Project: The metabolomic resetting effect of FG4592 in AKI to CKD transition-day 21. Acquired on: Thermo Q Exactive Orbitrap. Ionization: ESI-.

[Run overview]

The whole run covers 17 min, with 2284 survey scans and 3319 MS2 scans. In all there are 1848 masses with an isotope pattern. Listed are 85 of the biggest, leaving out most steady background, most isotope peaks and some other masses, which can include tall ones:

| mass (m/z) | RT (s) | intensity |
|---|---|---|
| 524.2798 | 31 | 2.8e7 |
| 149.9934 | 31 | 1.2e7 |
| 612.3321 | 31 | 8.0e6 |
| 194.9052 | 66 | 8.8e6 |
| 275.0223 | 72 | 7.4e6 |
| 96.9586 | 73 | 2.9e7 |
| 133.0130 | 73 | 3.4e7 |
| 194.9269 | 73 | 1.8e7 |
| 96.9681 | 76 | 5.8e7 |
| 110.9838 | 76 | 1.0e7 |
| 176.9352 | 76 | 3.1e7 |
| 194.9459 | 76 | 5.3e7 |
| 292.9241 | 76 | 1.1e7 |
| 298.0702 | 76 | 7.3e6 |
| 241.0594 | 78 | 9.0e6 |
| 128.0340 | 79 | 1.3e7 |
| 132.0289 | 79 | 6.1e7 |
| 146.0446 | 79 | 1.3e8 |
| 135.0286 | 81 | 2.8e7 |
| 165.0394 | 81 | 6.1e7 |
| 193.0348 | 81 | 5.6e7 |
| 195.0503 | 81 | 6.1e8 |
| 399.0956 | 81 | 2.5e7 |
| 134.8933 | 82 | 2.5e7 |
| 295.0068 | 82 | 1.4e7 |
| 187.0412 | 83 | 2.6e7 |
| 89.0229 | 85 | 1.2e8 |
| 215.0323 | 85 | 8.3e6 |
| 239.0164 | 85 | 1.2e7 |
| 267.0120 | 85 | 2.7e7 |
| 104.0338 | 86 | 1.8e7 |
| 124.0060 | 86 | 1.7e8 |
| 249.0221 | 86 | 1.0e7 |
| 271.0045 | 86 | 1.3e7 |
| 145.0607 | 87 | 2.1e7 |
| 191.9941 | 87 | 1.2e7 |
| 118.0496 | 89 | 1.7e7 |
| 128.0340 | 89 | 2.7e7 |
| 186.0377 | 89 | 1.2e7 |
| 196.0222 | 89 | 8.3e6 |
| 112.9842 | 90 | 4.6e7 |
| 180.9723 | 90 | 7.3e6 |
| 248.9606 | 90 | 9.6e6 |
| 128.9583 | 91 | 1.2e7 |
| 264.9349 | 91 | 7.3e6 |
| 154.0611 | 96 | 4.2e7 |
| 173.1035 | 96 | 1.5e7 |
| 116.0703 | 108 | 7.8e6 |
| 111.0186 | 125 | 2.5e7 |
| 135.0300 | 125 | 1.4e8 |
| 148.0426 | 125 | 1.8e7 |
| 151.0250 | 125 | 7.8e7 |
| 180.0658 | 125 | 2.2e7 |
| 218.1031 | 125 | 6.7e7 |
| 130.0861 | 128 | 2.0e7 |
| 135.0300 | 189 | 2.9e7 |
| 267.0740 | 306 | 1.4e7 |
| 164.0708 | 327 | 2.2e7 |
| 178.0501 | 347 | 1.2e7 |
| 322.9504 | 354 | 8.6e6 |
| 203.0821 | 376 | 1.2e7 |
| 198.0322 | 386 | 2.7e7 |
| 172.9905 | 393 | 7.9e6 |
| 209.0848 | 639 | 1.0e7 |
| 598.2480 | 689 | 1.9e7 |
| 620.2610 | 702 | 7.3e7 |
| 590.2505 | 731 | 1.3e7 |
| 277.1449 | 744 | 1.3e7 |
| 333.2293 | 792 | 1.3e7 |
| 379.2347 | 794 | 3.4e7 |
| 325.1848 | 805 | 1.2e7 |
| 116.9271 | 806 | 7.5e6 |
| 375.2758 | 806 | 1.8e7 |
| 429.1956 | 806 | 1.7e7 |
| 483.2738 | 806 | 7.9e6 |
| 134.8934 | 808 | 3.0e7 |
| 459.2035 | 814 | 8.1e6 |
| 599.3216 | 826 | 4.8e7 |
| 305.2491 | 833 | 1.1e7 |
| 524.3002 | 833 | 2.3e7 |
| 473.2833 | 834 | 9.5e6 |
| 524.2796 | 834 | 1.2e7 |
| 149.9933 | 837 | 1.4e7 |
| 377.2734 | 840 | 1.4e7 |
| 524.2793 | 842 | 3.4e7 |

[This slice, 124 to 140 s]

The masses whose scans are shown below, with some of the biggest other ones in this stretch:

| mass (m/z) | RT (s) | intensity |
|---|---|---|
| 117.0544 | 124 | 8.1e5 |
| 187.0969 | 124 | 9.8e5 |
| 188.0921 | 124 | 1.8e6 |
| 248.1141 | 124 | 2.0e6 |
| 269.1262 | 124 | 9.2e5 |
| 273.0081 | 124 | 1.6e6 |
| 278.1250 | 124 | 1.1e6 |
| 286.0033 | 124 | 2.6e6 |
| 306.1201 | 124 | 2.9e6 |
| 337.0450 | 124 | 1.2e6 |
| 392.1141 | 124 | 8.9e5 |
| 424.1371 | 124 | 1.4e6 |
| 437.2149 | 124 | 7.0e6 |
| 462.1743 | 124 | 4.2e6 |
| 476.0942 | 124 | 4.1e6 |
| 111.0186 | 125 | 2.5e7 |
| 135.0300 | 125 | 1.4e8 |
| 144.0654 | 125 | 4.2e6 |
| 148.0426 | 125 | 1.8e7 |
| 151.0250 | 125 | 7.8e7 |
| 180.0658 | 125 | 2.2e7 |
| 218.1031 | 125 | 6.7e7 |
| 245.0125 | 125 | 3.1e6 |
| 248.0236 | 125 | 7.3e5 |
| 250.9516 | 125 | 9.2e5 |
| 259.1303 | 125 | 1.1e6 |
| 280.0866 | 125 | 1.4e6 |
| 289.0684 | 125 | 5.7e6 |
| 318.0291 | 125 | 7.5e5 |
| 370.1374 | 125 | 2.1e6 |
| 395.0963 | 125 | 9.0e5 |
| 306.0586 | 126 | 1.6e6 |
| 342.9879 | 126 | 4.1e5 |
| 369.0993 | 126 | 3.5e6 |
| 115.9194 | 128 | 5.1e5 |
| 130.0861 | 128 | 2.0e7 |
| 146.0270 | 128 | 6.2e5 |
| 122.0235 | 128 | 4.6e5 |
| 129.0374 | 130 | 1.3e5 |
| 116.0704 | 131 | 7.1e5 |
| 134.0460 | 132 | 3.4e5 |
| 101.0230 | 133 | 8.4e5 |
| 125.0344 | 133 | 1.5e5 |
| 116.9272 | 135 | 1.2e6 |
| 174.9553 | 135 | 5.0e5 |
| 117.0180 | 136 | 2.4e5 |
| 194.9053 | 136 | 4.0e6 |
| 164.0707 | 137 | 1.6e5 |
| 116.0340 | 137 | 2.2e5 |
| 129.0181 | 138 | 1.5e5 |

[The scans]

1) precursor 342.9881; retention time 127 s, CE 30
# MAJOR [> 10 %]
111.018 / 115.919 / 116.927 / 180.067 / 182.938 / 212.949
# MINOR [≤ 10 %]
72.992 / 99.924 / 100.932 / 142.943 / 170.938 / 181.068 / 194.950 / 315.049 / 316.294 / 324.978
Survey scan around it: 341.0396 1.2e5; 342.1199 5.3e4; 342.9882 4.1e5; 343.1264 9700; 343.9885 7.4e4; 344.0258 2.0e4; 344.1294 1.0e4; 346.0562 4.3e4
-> Likely inorganic or metal-containing ion.

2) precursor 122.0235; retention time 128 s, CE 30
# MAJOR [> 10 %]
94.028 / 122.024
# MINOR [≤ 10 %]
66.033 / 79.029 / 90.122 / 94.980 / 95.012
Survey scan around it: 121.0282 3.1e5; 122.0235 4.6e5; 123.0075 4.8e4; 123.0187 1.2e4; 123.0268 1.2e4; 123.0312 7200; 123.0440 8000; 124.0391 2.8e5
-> Ion C6H4NO2-, likely [M-H]- of C6H5NO2; structure open.
Fragment ions: 122.024 = C6H4NO2- precursor; 95.012 = C5H3O2- loss of HCN; 94.028 = C5H4NO- loss of CO; 66.033 = C4H4N- loss of C2O2

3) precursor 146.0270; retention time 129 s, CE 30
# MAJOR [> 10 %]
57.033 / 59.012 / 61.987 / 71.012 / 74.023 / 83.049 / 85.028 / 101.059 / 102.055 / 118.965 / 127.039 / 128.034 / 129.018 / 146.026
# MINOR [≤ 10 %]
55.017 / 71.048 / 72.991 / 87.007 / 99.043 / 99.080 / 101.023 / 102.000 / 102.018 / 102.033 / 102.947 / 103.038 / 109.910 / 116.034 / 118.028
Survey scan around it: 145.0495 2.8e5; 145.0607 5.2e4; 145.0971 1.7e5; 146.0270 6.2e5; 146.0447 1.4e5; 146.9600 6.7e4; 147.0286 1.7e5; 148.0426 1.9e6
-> Fragments with one fitting formula: 74.023 C2H4NO2-, 71.012 C3H3O2-, 59.012 C2H3O2-, 57.033 C3H5O-, 55.017 C3H3O-.

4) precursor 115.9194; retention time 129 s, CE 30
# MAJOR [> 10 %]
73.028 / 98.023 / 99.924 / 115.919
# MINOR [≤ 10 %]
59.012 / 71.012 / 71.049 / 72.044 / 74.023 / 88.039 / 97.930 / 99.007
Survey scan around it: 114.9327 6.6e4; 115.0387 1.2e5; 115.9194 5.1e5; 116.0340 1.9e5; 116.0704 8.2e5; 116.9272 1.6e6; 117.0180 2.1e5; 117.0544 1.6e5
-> Not annotated. The spectrum may be mixed.

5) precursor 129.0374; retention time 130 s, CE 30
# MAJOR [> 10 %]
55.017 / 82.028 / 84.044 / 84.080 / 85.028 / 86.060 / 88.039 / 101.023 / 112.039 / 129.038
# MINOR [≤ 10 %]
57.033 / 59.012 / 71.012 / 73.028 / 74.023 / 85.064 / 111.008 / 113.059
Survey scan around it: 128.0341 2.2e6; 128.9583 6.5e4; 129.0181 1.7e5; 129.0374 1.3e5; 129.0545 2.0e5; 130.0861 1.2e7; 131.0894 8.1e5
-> Ion C5H6NO3-, likely [M-H]- of C5H7NO3; structure open. What was isolated is the M+1 isotope of that ion. The spectrum may be mixed.

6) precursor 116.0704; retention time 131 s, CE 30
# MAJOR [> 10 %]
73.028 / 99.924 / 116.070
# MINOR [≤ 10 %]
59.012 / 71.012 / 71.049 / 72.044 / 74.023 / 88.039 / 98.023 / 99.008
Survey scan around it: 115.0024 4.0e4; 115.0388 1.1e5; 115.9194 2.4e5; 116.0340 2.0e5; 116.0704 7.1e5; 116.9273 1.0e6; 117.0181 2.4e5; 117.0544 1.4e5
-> Ion C5H10NO2-, likely [M-H]- of C5H11NO2; structure open. Likely class: Carboxylic acids and derivatives.
Fragment ions: 116.070 = C5H10NO2- precursor; 74.023 = C2H4NO2- loss of C3H6; 73.028 = C3H5O2- loss of C2H5N; 72.044 = C3H6NO- loss of C2H4O; 71.049 = C4H7O- loss of CH3NO; 71.012 = C3H3O2- loss of C2H7N; 59.012 = C2H3O2- loss of C3H7N
Candidates for C5H11NO2 [M-H]-, with the chance of each: 3-amino-2-methylbutanoic acid, CC(N)C(C)C(=O)O (9%); 2-methyl-3-(methylamino)propanoic acid, CNCC(C)C(=O)O (3%); not listed (88%)

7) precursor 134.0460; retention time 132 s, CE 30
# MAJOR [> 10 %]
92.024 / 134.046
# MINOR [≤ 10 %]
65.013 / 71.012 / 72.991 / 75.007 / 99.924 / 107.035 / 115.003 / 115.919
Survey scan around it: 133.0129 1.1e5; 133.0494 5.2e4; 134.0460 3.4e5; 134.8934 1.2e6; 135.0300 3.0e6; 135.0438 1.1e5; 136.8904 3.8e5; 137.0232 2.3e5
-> Ion formula C5H4N5-; adduct and structure open. A better scan would help confirm this.
Fragment ions: 134.046 = C5H4N5- precursor; 107.035 = C4H3N4- loss of HCN; 92.024 = C4H2N3- loss of CH2N2

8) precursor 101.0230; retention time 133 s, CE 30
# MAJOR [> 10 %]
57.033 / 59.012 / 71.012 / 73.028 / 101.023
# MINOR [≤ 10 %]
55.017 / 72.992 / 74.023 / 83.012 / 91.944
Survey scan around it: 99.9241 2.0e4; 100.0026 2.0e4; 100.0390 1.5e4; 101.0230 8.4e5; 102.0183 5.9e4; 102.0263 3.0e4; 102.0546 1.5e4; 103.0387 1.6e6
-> Ion formula C4H5O3-; adduct and structure open. A better scan would help confirm this.
Fragment ions: 101.023 = C4H5O3- precursor; 73.028 = C3H5O2- loss of CO; 72.992 = C2HO3- loss of C2H4; 71.012 = C3H3O2- loss of CH2O; 59.012 = C2H3O2- loss of C2H2O; 57.033 = C3H5O- loss of CO2

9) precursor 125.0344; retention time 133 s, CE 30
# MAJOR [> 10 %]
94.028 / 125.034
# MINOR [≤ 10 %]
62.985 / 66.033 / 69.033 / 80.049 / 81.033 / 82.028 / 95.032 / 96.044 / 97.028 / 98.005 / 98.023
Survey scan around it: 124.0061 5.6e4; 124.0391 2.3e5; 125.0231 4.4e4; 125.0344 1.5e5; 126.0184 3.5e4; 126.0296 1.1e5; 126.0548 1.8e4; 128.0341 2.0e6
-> Ion C5H5N2O2-, likely [M-H]- of C5H6N2O2; structure open.

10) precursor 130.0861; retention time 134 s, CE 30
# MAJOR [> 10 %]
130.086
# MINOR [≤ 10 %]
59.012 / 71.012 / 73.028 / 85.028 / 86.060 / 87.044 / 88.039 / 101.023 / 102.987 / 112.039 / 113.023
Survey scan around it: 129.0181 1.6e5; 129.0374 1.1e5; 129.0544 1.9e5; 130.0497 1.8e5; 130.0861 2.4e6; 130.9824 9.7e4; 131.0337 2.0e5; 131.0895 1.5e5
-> Ion C6H12NO2-, likely [M-H]- of C6H13NO2; structure open.
Fragment ions: 130.086 = C6H12NO2- precursor; 88.039 = C3H6NO2- loss of C3H6; 87.044 = C4H7O2- loss of C2H5N; 86.060 = C4H8NO- loss of C2H4O; 85.028 = C4H5O2- loss of C2H7N; 73.028 = C3H5O2- loss of C3H7N; 71.012 = C3H3O2- loss of C3H9N; 59.012 = C2H3O2- loss of C4H9N

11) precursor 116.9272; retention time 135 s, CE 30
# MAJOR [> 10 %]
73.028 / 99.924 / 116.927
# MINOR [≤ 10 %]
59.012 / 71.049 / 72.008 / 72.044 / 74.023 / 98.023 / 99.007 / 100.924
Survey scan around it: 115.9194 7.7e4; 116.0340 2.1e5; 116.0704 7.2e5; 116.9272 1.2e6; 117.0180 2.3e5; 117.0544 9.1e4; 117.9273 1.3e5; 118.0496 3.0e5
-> Unknown.

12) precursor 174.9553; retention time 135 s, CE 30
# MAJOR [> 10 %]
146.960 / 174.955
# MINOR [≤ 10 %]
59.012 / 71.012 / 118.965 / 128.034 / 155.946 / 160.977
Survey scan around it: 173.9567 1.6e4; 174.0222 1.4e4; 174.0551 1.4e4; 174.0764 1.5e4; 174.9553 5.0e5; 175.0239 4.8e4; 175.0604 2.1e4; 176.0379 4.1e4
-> Likely inorganic or metal-containing ion.

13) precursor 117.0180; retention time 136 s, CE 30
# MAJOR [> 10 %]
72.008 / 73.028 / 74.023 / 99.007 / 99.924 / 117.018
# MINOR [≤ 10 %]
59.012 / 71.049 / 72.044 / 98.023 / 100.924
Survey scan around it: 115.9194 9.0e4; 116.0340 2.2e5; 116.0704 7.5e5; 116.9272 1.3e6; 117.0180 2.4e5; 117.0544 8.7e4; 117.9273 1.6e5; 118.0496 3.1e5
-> Precursor loses CO2 to 73.028. Fragments with one fitting formula: 73.028 C3H5O2-, 72.008 C2H2NO2-, 59.012 C2H3O2-. The spectrum may be mixed.

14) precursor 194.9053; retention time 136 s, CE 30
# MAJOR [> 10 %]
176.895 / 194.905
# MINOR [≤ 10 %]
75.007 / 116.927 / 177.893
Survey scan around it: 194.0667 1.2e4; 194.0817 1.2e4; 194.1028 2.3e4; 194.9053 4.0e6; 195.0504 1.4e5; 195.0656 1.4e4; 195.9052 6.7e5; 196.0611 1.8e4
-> Likely inorganic or metal-containing ion.

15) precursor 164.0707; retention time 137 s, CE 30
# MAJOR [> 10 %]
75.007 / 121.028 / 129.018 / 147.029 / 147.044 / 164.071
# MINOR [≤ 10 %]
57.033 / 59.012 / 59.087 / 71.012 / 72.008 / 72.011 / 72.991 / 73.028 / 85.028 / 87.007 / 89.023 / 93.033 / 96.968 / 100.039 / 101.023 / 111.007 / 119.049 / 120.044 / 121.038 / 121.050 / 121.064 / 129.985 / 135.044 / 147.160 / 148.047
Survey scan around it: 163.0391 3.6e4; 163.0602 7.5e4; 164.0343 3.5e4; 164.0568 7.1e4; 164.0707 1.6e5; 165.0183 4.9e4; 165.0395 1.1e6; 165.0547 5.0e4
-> Ion formula C9H10NO2-; adduct and structure open. Some main peaks are unassigned, so the spectrum may be mixed.

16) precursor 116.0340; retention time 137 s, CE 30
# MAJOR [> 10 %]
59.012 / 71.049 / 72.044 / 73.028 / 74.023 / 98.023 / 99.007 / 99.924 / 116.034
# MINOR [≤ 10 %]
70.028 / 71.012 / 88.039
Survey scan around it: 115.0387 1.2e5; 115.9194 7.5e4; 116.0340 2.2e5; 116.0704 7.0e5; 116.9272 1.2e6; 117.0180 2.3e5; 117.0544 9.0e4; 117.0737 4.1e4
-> Ion C4H6NO3-, likely [M-H]- of C4H7NO3; structure open. The spectrum may be mixed.
Fragment ions: 116.034 = C4H6NO3- precursor; 99.007 = C4H3O3- loss of NH3; 98.023 = C4H4NO2- loss of H2O; 74.023 = C2H4NO2- loss of C2H2O; 73.028 = C3H5O2- loss of HNCO; 72.044 = C3H6NO- loss of CO2; 59.012 = C2H3O2- loss of C2H3NO
Candidates for C4H7NO3 [M-H]-, with the chance of each: Succinamic acid, NC(=O)CCC(=O)O (30%); 3-amino-2-methyl-3-oxopropanoic acid, CC(C(N)=O)C(=O)O (5%); not listed (65%)

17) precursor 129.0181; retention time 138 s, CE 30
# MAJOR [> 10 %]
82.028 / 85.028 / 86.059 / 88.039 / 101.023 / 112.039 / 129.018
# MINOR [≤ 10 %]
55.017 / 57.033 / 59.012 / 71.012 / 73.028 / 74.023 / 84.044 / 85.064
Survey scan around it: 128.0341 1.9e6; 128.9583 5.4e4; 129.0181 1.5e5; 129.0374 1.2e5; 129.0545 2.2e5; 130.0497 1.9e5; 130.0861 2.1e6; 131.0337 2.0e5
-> Ion formula C5H5O4-; adduct and structure open. A better scan would help confirm this. The spectrum may be mixed.

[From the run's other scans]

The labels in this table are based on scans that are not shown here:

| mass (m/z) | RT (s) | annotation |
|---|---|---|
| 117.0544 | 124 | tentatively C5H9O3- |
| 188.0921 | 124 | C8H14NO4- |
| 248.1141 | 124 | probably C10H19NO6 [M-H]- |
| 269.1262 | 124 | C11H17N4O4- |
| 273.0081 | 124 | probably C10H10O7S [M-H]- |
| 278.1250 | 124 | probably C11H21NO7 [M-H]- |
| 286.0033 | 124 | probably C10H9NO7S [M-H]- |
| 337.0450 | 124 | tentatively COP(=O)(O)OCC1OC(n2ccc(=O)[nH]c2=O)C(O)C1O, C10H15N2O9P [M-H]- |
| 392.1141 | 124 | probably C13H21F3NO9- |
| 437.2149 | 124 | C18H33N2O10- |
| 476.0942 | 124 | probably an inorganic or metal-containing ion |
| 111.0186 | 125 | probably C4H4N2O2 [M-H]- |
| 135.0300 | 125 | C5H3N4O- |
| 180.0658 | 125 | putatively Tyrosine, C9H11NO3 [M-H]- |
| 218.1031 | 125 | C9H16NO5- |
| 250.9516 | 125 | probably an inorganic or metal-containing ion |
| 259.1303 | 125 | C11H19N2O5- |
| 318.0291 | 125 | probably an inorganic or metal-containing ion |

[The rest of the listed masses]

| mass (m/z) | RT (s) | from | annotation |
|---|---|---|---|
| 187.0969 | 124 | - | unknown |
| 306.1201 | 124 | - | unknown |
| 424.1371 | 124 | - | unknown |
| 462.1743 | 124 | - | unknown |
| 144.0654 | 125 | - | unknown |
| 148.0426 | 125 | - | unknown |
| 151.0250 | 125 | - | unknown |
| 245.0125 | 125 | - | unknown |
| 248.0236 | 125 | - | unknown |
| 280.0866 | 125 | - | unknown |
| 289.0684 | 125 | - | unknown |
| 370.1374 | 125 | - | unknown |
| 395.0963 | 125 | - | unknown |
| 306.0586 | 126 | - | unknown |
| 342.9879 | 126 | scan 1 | probably an inorganic or metal-containing ion |
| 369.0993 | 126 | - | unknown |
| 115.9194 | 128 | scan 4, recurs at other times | unknown (perhaps background, or a peak's tail) |
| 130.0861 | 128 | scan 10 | probably C6H13NO2 [M-H]- |
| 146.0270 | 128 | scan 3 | unknown |
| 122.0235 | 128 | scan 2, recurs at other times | probably C6H5NO2 [M-H]- (perhaps background, or a peak's tail) |
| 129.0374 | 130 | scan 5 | perhaps an isotope peak of C5H6NO3- |
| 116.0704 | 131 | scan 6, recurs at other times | probably C5H11NO2 [M-H]- (perhaps background, or a peak's tail) |
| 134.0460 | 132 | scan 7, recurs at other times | probably C5H4N5- (perhaps background, or a peak's tail) |
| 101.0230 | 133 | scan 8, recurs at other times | probably C4H5O3- (perhaps background, or a peak's tail) |
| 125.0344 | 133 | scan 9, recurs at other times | probably C5H6N2O2 [M-H]- (perhaps background, or a peak's tail) |
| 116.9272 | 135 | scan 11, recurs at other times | unknown (perhaps background, or a peak's tail) |
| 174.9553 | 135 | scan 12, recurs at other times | probably an inorganic or metal-containing ion (perhaps background, or a peak's tail) |
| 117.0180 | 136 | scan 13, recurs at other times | unknown (perhaps background, or a peak's tail) |
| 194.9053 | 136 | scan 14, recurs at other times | probably an inorganic or metal-containing ion (perhaps background, or a peak's tail) |
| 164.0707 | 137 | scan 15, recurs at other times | probably C9H10NO2- (the spectrum may be mixed) (perhaps background, or a peak's tail) |
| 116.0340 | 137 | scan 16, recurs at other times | probably C4H7NO3 [M-H]- (the spectrum may be mixed) (perhaps background, or a peak's tail) |
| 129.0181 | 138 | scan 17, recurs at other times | probably C5H5O4- (the spectrum may be mixed) (perhaps background, or a peak's tail) |